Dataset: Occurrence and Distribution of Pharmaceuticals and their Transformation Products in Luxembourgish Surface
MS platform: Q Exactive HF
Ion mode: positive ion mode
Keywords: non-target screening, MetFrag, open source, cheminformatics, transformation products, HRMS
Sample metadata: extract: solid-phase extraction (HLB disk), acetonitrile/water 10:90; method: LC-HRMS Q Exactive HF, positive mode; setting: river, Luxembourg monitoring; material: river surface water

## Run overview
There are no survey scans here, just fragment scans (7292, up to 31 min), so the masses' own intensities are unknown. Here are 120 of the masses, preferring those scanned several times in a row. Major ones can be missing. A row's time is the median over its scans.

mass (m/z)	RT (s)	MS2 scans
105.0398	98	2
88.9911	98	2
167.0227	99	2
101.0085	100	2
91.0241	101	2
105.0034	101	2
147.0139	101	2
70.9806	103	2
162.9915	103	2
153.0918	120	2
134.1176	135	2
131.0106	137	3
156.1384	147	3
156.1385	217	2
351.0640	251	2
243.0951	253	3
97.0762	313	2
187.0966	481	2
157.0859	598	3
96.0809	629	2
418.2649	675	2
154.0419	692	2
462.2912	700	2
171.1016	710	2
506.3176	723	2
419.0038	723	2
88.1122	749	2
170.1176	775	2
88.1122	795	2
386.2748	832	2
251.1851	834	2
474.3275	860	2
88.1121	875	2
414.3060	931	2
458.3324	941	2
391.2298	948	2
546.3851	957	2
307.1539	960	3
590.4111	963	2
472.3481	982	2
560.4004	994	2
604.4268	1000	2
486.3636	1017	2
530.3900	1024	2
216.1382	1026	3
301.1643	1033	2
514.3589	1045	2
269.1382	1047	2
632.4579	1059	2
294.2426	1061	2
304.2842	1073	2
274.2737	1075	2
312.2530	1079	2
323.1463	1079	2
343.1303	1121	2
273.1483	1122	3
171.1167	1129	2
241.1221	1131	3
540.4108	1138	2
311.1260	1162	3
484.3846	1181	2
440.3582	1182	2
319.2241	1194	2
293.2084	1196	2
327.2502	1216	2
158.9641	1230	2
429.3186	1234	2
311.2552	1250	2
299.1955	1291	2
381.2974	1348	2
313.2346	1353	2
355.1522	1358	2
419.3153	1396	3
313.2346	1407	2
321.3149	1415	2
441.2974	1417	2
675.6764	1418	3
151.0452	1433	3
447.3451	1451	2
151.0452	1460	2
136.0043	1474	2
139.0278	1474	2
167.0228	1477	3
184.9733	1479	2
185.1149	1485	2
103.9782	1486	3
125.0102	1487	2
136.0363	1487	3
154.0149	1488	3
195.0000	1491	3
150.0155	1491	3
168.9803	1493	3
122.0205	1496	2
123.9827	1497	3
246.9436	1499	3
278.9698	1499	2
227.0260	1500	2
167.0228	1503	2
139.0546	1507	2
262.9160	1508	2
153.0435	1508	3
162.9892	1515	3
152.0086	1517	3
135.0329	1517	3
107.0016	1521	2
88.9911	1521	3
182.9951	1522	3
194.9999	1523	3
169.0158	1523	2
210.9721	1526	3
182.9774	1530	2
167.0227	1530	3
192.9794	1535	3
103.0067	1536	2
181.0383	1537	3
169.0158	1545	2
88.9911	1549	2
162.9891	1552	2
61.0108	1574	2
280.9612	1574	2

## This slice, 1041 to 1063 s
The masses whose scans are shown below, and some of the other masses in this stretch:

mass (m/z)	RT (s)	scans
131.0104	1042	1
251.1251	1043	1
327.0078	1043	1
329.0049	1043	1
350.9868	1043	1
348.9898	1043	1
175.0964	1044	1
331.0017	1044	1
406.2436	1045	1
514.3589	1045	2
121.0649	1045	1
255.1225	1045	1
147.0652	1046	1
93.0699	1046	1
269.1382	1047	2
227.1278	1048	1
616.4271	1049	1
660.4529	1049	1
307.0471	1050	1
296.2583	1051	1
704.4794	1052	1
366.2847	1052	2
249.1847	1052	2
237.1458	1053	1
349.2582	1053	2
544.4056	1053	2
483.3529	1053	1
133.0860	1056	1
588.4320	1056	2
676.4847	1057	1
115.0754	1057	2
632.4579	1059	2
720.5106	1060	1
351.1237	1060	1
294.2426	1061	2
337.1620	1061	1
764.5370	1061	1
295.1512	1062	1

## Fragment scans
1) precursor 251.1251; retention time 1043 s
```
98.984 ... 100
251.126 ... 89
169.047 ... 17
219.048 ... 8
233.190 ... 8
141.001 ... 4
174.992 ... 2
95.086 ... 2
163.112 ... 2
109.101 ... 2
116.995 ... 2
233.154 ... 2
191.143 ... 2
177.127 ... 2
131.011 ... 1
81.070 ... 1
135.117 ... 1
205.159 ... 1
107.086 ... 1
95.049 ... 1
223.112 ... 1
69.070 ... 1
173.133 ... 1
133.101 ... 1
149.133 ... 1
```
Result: Composition C12H20NaO4+; not identified further.
Peak formulas, by exact mass: 169.047 = C6H10NaO4+; 251.126 = precursor

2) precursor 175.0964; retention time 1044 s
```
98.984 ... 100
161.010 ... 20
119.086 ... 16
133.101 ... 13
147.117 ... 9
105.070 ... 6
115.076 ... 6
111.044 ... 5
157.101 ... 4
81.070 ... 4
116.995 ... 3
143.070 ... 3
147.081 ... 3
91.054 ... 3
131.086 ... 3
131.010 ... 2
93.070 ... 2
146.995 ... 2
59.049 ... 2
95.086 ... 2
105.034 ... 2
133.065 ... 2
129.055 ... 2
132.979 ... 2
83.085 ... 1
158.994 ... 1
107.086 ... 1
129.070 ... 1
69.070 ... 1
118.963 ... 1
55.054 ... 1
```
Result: Ion formula probably C8H15O4+. This spectrum alone may not be enough to confirm it. Some main peaks are unassigned, so the spectrum may be mixed.

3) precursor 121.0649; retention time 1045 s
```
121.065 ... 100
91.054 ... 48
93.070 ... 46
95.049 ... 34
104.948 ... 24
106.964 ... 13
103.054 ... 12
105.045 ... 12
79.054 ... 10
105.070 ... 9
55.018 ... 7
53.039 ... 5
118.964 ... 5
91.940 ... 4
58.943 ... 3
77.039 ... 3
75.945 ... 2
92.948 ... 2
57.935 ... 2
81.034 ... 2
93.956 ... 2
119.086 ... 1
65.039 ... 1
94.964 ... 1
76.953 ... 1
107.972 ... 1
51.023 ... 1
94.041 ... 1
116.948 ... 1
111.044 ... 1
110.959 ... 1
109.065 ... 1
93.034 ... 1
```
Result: Composition C8H9O+; not identified further.
Peak formulas, by exact mass: 53.039 = C4H5+; 55.018 = C3H3O+; 77.039 = C6H5+; 79.054 = C6H7+; 81.034 = C5H5O+; 91.054 = C7H7+; 93.070 = C7H9+; 95.049 = C6H7O+; 103.054 = C8H7+; 121.065 = precursor

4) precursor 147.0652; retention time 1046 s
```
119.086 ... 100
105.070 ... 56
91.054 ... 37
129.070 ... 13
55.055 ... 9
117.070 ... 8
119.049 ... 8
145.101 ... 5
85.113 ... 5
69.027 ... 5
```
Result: Small ions: 55.055 C4H7+.

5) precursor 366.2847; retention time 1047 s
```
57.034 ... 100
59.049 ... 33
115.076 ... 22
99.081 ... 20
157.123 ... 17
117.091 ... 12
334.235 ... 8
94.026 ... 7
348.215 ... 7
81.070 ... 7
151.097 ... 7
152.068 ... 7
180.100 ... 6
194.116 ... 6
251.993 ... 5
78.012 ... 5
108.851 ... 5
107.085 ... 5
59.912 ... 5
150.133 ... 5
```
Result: Likely formula C18H36O6 ([M+NH4]+, ion C18H40NO6+).
Peak formulas, by exact mass: 57.034 = C3H5O+; 59.049 = C3H7O+; 81.070 = C6H9+; 99.081 = C6H11O+; 107.085 = C8H11+; 115.076 = C6H11O2+; 117.091 = C6H13O2+; 151.097 = C6H15O4+; 157.123 = C9H17O2+
Possible structures for C18H36O6 [M+NH4]+ (probability): C=CCOCC(C)OCC(C)OCC(C)OCC(C)OCC(C)O, p=0.38; C=CCOC(C)COC(C)COC(C)COC(C)COC(C)CO, p=0.17; CC1COC(C)COC(C)COC(C)COC(C)COC(C)CO1, p=0.16; none of these, p=0.29

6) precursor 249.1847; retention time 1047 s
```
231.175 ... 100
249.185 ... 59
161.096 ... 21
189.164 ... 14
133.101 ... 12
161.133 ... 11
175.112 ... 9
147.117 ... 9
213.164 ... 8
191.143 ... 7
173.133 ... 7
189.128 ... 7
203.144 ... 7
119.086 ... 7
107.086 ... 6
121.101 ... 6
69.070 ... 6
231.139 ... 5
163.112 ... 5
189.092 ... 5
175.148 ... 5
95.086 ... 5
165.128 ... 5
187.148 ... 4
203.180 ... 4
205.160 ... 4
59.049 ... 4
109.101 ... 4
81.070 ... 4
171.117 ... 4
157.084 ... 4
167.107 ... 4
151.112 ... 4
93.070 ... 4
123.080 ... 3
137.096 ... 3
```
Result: Likely formula C16H24O2 ([M+H]+, ion C16H25O2+).
Peak formulas, by exact mass: 59.049 = C3H7O+; 69.070 = C5H9+; 81.070 = C6H9+; 95.086 = C7H11+; 107.086 = C8H11+; 109.101 = C8H13+; 119.086 = C9H11+; 121.101 = C9H13+; 133.101 = C10H13+; 147.117 = C11H15+; 161.096 = C11H13O+; 161.133 = C12H17+; 163.112 = C11H15O+; 165.128 = C11H17O+; 173.133 = C13H17+; 175.112 = C12H15O+; 175.148 = C13H19+; 187.148 = C14H19+; 189.128 = C13H17O+; 189.164 = C14H21+; 191.143 = C13H19O+; 203.144 = C14H19O+; 203.180 = C15H23+; 205.160 = C14H21O+; 213.164 = C16H21+; 231.175 = C16H23O+; 249.185 = precursor

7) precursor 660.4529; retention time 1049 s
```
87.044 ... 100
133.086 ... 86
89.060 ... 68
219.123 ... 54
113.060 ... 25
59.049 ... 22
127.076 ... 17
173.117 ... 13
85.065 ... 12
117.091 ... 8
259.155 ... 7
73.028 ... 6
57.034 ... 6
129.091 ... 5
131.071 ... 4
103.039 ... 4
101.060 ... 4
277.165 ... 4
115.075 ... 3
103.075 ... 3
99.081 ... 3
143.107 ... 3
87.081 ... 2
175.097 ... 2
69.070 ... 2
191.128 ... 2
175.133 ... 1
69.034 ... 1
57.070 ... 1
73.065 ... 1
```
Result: Likely formula C31H62O13 ([M+NH4]+, ion C31H66NO13+).
Peak formulas, by exact mass: 57.034 = C3H5O+; 59.049 = C3H7O+; 73.028 = C3H5O2+; 85.065 = C5H9O+; 87.044 = C4H7O2+; 89.060 = C4H9O2+; 101.060 = C5H9O2+; 103.039 = C4H7O3+; 113.060 = C6H9O2+; 117.091 = C6H13O2+; 127.076 = C7H11O2+; 129.091 = C7H13O2+; 131.071 = C6H11O3+; 133.086 = C6H13O3+; 173.117 = C9H17O3+; 219.123 = C10H19O5+; 259.155 = C13H23O5+
Possible structures for C31H62O13 [M+NH4]+ (probability): C=CCOCCOCCOCCOCCOCCOCCOCCOCCOCCOCCOCCOCCOCCCC, p=0.26; none of these, p=0.74

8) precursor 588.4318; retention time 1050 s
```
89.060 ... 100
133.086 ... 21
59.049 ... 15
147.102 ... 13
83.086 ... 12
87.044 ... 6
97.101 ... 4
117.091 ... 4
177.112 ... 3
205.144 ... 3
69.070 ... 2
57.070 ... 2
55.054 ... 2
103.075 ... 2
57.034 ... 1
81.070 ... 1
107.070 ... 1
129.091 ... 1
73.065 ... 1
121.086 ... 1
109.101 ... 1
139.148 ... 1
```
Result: Likely formula C28H58O11 ([M+NH4]+, ion C28H62NO11+). Likely class: Organooxygen compounds.
Peak formulas, by exact mass: 59.049 = C3H7O+; 83.086 = C6H11+; 87.044 = C4H7O2+; 89.060 = C4H9O2+; 97.101 = C7H13+; 133.086 = C6H13O3+; 147.102 = C7H15O3+
Possible structures for C28H58O11 [M+NH4]+ (probability): CC(CO)OCC(C)OCC(C)OCC(C)OCC(C)OCC(C)OCC(C)OCC(C)OCCOCCO (in silico), p=0.19; CC(O)COC(C)COC(C)COC(C)COC(C)COC(C)COC(C)COC(C)COCCOCCO (in silico), p=0.03; none of these, p=0.78

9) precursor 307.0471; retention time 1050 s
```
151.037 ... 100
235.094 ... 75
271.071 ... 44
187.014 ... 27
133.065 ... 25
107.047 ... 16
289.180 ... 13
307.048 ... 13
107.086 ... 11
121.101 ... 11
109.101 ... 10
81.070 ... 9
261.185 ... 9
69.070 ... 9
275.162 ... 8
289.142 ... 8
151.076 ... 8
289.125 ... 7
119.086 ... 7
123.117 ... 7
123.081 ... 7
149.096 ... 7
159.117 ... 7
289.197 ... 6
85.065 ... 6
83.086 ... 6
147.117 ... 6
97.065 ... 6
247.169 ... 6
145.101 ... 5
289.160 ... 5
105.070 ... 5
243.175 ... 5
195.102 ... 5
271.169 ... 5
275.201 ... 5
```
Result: Neutral losses: HCl to 271.071. Small ions: 149.096 C10H13O+, 123.117 C9H15+, 121.101 C9H13+, 119.086 C9H11+, 109.101 C8H13+, 107.086 C8H11+, 85.065 C5H9O+, 83.086 C6H11+, 81.070 C6H9+, 69.070 C5H9+.

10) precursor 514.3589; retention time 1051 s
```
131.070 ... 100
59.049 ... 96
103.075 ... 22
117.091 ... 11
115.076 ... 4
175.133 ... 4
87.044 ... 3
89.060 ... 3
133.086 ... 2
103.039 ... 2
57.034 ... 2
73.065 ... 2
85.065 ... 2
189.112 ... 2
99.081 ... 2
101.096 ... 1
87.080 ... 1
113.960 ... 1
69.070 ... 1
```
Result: Likely formula C24H48O10 ([M+NH4]+, ion C24H52NO10+).
Peak formulas, by exact mass: 59.049 = C3H7O+; 103.075 = C5H11O2+; 117.091 = C6H13O2+; 131.070 = C6H11O3+
Possible structures for C24H48O10 [M+NH4]+ (probability): CC(O)COC(C)COC(C)COC(C)COC(C)COC(C)COC(C)COC(C)C(=O)O (in silico), p=0.16; CC(O)COC(C)COC(C)COC(C)C(=O)OC(C)COC(C)COC(C)COC(C)CO, p=0.08; CC(O)COC(C)COC(C)COC(C)COC(C)COC(C)COC(C)COCCC(=O)O, p=0.04; none of these, p=0.72

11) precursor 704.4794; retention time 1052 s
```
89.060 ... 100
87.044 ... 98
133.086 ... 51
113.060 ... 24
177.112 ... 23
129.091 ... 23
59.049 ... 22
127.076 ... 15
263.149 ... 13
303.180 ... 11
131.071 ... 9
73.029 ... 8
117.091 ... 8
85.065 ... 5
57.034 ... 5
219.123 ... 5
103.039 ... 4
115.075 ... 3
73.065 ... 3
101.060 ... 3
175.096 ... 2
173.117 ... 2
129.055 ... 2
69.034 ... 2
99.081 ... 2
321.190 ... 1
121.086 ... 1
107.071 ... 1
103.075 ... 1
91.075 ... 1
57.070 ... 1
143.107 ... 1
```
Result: Ion formula probably C33H70NO14+.
Peak formulas, by exact mass: 57.034 = C3H5O+; 59.049 = C3H7O+; 73.029 = C3H5O2+; 85.065 = C5H9O+; 87.044 = C4H7O2+; 89.060 = C4H9O2+; 113.060 = C6H9O2+; 117.091 = C6H13O2+; 127.076 = C7H11O2+; 129.091 = C7H13O2+; 131.071 = C6H11O3+; 133.086 = C6H13O3+; 177.112 = C8H17O4+; 219.123 = C10H19O5+; 263.149 = C12H23O6+; 303.180 = C15H27O6+

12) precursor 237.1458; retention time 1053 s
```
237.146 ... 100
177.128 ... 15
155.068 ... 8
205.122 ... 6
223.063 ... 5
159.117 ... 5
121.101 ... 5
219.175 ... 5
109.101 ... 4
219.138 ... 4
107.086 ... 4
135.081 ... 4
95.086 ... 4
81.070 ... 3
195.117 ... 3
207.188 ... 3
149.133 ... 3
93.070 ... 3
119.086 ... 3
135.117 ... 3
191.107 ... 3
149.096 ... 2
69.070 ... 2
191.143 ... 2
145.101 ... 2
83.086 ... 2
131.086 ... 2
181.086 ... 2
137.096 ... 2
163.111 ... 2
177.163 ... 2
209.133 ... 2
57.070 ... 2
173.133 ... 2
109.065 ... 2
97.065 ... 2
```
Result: Ion formula probably C12H22NaO3+. This spectrum alone may not be enough to confirm it.
Peak formulas, by exact mass: 57.070 = C4H9+; 69.070 = C5H9+; 81.070 = C6H9+; 83.086 = C6H11+; 93.070 = C7H9+; 95.086 = C7H11+; 97.065 = C6H9O+; 107.086 = C8H11+; 109.065 = C7H9O+; 109.101 = C8H13+; 119.086 = C9H11+; 121.101 = C9H13+; 131.086 = C10H11+; 135.081 = C9H11O+; 135.117 = C10H15+; 137.096 = C9H13O+; 145.101 = C11H13+; 149.096 = C10H13O+; 149.133 = C11H17+; 155.068 = C6H12NaO3+; 159.117 = C12H15+; 163.111 = C11H15O+; 177.128 = C12H17O+; 237.146 = precursor

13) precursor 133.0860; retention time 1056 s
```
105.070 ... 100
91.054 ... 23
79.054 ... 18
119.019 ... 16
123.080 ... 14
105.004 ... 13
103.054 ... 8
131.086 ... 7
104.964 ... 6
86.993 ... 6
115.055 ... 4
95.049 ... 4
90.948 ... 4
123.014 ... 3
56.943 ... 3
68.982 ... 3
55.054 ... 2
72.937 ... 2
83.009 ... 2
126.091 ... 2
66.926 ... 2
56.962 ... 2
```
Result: Ion formula probably C6H13O3+. This ion alone may not settle the call.

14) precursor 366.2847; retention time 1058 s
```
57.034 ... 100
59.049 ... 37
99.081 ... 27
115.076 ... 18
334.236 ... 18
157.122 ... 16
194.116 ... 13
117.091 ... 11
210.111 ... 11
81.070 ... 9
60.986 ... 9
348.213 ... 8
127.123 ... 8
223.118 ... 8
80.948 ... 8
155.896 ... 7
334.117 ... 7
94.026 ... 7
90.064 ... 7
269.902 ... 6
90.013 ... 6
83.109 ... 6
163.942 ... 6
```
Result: Likely formula C18H36O6 ([M+NH4]+, ion C18H40NO6+).
Peak formulas, by exact mass: 57.034 = C3H5O+; 59.049 = C3H7O+; 81.070 = C6H9+; 99.081 = C6H11O+; 115.076 = C6H11O2+; 117.091 = C6H13O2+; 157.122 = C9H17O2+; 223.118 = C9H19O6+
Possible structures for C18H36O6 [M+NH4]+ (probability): C=CCOCC(C)OCC(C)OCC(C)OCC(C)OCC(C)O, p=0.38; C=CCOC(C)COC(C)COC(C)COC(C)COC(C)CO, p=0.17; CC1COC(C)COC(C)COC(C)COC(C)COC(C)CO1, p=0.16; none of these, p=0.29

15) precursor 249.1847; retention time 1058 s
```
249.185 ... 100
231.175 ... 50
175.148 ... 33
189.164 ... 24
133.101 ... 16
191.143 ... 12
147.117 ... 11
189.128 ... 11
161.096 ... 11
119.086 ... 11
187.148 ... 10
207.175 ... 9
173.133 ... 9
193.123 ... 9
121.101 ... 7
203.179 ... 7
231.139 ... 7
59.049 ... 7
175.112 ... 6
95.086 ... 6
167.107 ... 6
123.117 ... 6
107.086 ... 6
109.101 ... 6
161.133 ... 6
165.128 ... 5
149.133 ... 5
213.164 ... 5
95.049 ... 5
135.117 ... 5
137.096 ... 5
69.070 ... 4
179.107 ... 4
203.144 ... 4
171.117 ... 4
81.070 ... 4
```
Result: Composition C16H25O2+; not identified further.
Peak formulas, by exact mass: 59.049 = C3H7O+; 69.070 = C5H9+; 81.070 = C6H9+; 95.049 = C6H7O+; 95.086 = C7H11+; 107.086 = C8H11+; 109.101 = C8H13+; 119.086 = C9H11+; 121.101 = C9H13+; 123.117 = C9H15+; 133.101 = C10H13+; 135.117 = C10H15+; 137.096 = C9H13O+; 147.117 = C11H15+; 149.133 = C11H17+; 161.096 = C11H13O+; 161.133 = C12H17+; 165.128 = C11H17O+; 167.107 = C10H15O2+; 171.117 = C13H15+; 173.133 = C13H17+; 175.112 = C12H15O+; 175.148 = C13H19+; 179.107 = C11H15O2+; 187.148 = C14H19+; 189.128 = C13H17O+; 189.164 = C14H21+; 191.143 = C13H19O+; 193.123 = C12H17O2+; 203.144 = C14H19O+; 203.179 = C15H23+; 207.175 = C14H23O+; 213.164 = C16H21+; 231.175 = C16H23O+; 249.185 = precursor

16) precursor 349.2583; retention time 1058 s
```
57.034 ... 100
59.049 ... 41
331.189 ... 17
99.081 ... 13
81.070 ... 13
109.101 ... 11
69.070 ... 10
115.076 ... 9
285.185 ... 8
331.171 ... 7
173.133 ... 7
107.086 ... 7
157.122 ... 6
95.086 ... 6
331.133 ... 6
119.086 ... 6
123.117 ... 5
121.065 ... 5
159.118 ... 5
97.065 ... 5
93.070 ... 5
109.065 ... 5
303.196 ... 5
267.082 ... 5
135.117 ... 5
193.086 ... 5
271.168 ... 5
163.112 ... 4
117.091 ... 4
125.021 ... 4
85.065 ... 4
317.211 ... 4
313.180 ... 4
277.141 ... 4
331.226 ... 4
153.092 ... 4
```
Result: Appears at about the same time as scan 5, and together they fit one molecule, C18H36O6, as [M+NH4]+ there and [M+H]+ here. That would make the ion C18H37O6+.
Peak formulas, by exact mass: 57.034 = C3H5O+; 59.049 = C3H7O+; 69.070 = C5H9+; 81.070 = C6H9+; 85.065 = C5H9O+; 93.070 = C7H9+; 95.086 = C7H11+; 97.065 = C6H9O+; 99.081 = C6H11O+; 107.086 = C8H11+; 109.065 = C7H9O+; 109.101 = C8H13+; 115.076 = C6H11O2+; 117.091 = C6H13O2+; 119.086 = C9H11+; 121.065 = C8H9O+; 123.117 = C9H15+; 135.117 = C10H15+; 157.122 = C9H17O2+; 159.118 = C12H15+; 163.112 = C11H15O+; 173.133 = C13H17+

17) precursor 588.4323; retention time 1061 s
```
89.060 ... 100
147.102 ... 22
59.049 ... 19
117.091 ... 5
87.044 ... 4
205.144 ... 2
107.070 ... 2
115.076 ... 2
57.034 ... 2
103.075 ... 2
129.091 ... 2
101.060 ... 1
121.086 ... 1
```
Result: Likely formula C28H58O11 ([M+NH4]+, ion C28H62NO11+). Likely class: Organooxygen compounds.
Peak formulas, by exact mass: 59.049 = C3H7O+; 87.044 = C4H7O2+; 89.060 = C4H9O2+; 117.091 = C6H13O2+; 147.102 = C7H15O3+
Possible structures for C28H58O11 [M+NH4]+ (probability): CC(CO)OCC(C)OCC(C)OCC(C)OCC(C)OCC(C)OCC(C)OCC(C)OCCOCCO (in silico), p=0.19; CC(O)COC(C)COC(C)COC(C)COC(C)COC(C)COC(C)COC(C)COCCOCCO (in silico), p=0.03; none of these, p=0.78

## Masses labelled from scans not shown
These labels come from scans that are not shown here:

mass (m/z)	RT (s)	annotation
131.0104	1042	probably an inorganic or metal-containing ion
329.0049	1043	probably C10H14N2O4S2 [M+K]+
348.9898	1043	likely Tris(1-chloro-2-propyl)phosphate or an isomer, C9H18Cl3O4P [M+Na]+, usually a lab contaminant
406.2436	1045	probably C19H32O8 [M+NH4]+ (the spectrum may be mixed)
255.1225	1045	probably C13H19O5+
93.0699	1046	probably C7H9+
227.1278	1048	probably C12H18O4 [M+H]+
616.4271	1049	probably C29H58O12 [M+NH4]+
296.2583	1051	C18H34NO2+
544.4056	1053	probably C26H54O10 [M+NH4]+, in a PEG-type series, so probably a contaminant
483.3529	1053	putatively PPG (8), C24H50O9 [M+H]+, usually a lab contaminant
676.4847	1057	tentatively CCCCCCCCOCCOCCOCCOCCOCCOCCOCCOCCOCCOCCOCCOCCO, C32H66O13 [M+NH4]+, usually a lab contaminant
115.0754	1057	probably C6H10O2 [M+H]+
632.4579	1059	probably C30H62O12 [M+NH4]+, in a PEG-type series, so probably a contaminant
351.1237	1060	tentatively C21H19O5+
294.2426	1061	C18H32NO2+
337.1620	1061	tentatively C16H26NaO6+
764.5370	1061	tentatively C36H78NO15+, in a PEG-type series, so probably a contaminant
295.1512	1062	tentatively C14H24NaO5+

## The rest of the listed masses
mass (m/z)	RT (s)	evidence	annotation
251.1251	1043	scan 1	C12H20NaO4+
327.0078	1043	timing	probably [M+H]+ of the molecule that gives 348.9898 (likely Tris(1-chloro-2-propyl)phosphate or an isomer), usually a lab contaminant
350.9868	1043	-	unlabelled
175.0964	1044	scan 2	tentatively C8H15O4+ (the spectrum may be mixed)
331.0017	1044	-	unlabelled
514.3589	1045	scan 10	probably C24H48O10 [M+NH4]+, in a PEG-type series, so probably a contaminant
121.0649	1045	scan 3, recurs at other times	C8H9O+ (perhaps background, or a peak's tail)
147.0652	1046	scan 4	unlabelled
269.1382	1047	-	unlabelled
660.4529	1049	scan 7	probably C31H62O13 [M+NH4]+
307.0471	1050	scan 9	unlabelled
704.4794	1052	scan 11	tentatively C33H70NO14+
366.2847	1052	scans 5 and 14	probably C18H36O6 [M+NH4]+
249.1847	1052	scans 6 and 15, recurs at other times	probably C16H24O2 [M+H]+ (perhaps background, or a peak's tail)
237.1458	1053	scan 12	tentatively C12H22NaO3+
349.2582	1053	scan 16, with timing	probably [M+H]+ of the molecule that gives 366.2847 (C18H36O6)
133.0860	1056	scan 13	tentatively C6H13O3+
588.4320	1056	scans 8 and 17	probably C28H58O11 [M+NH4]+, in a PEG-type series, so probably a contaminant
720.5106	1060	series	likely a PEG-type polymer or detergent, in a series with steps of C2H4O

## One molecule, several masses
- At 1043 s, 2 masses probably come from one molecule, likely Tris(1-chloro-2-propyl)phosphate or an isomer (C9H18Cl3O4P), usually a lab contaminant: 348.9898 [M+Na]+ and 327.0078 [M+H]+.
- At 1052 s, 2 masses probably come from one molecule, C18H36O6: 366.2847 [M+NH4]+ and 349.2582 [M+H]+.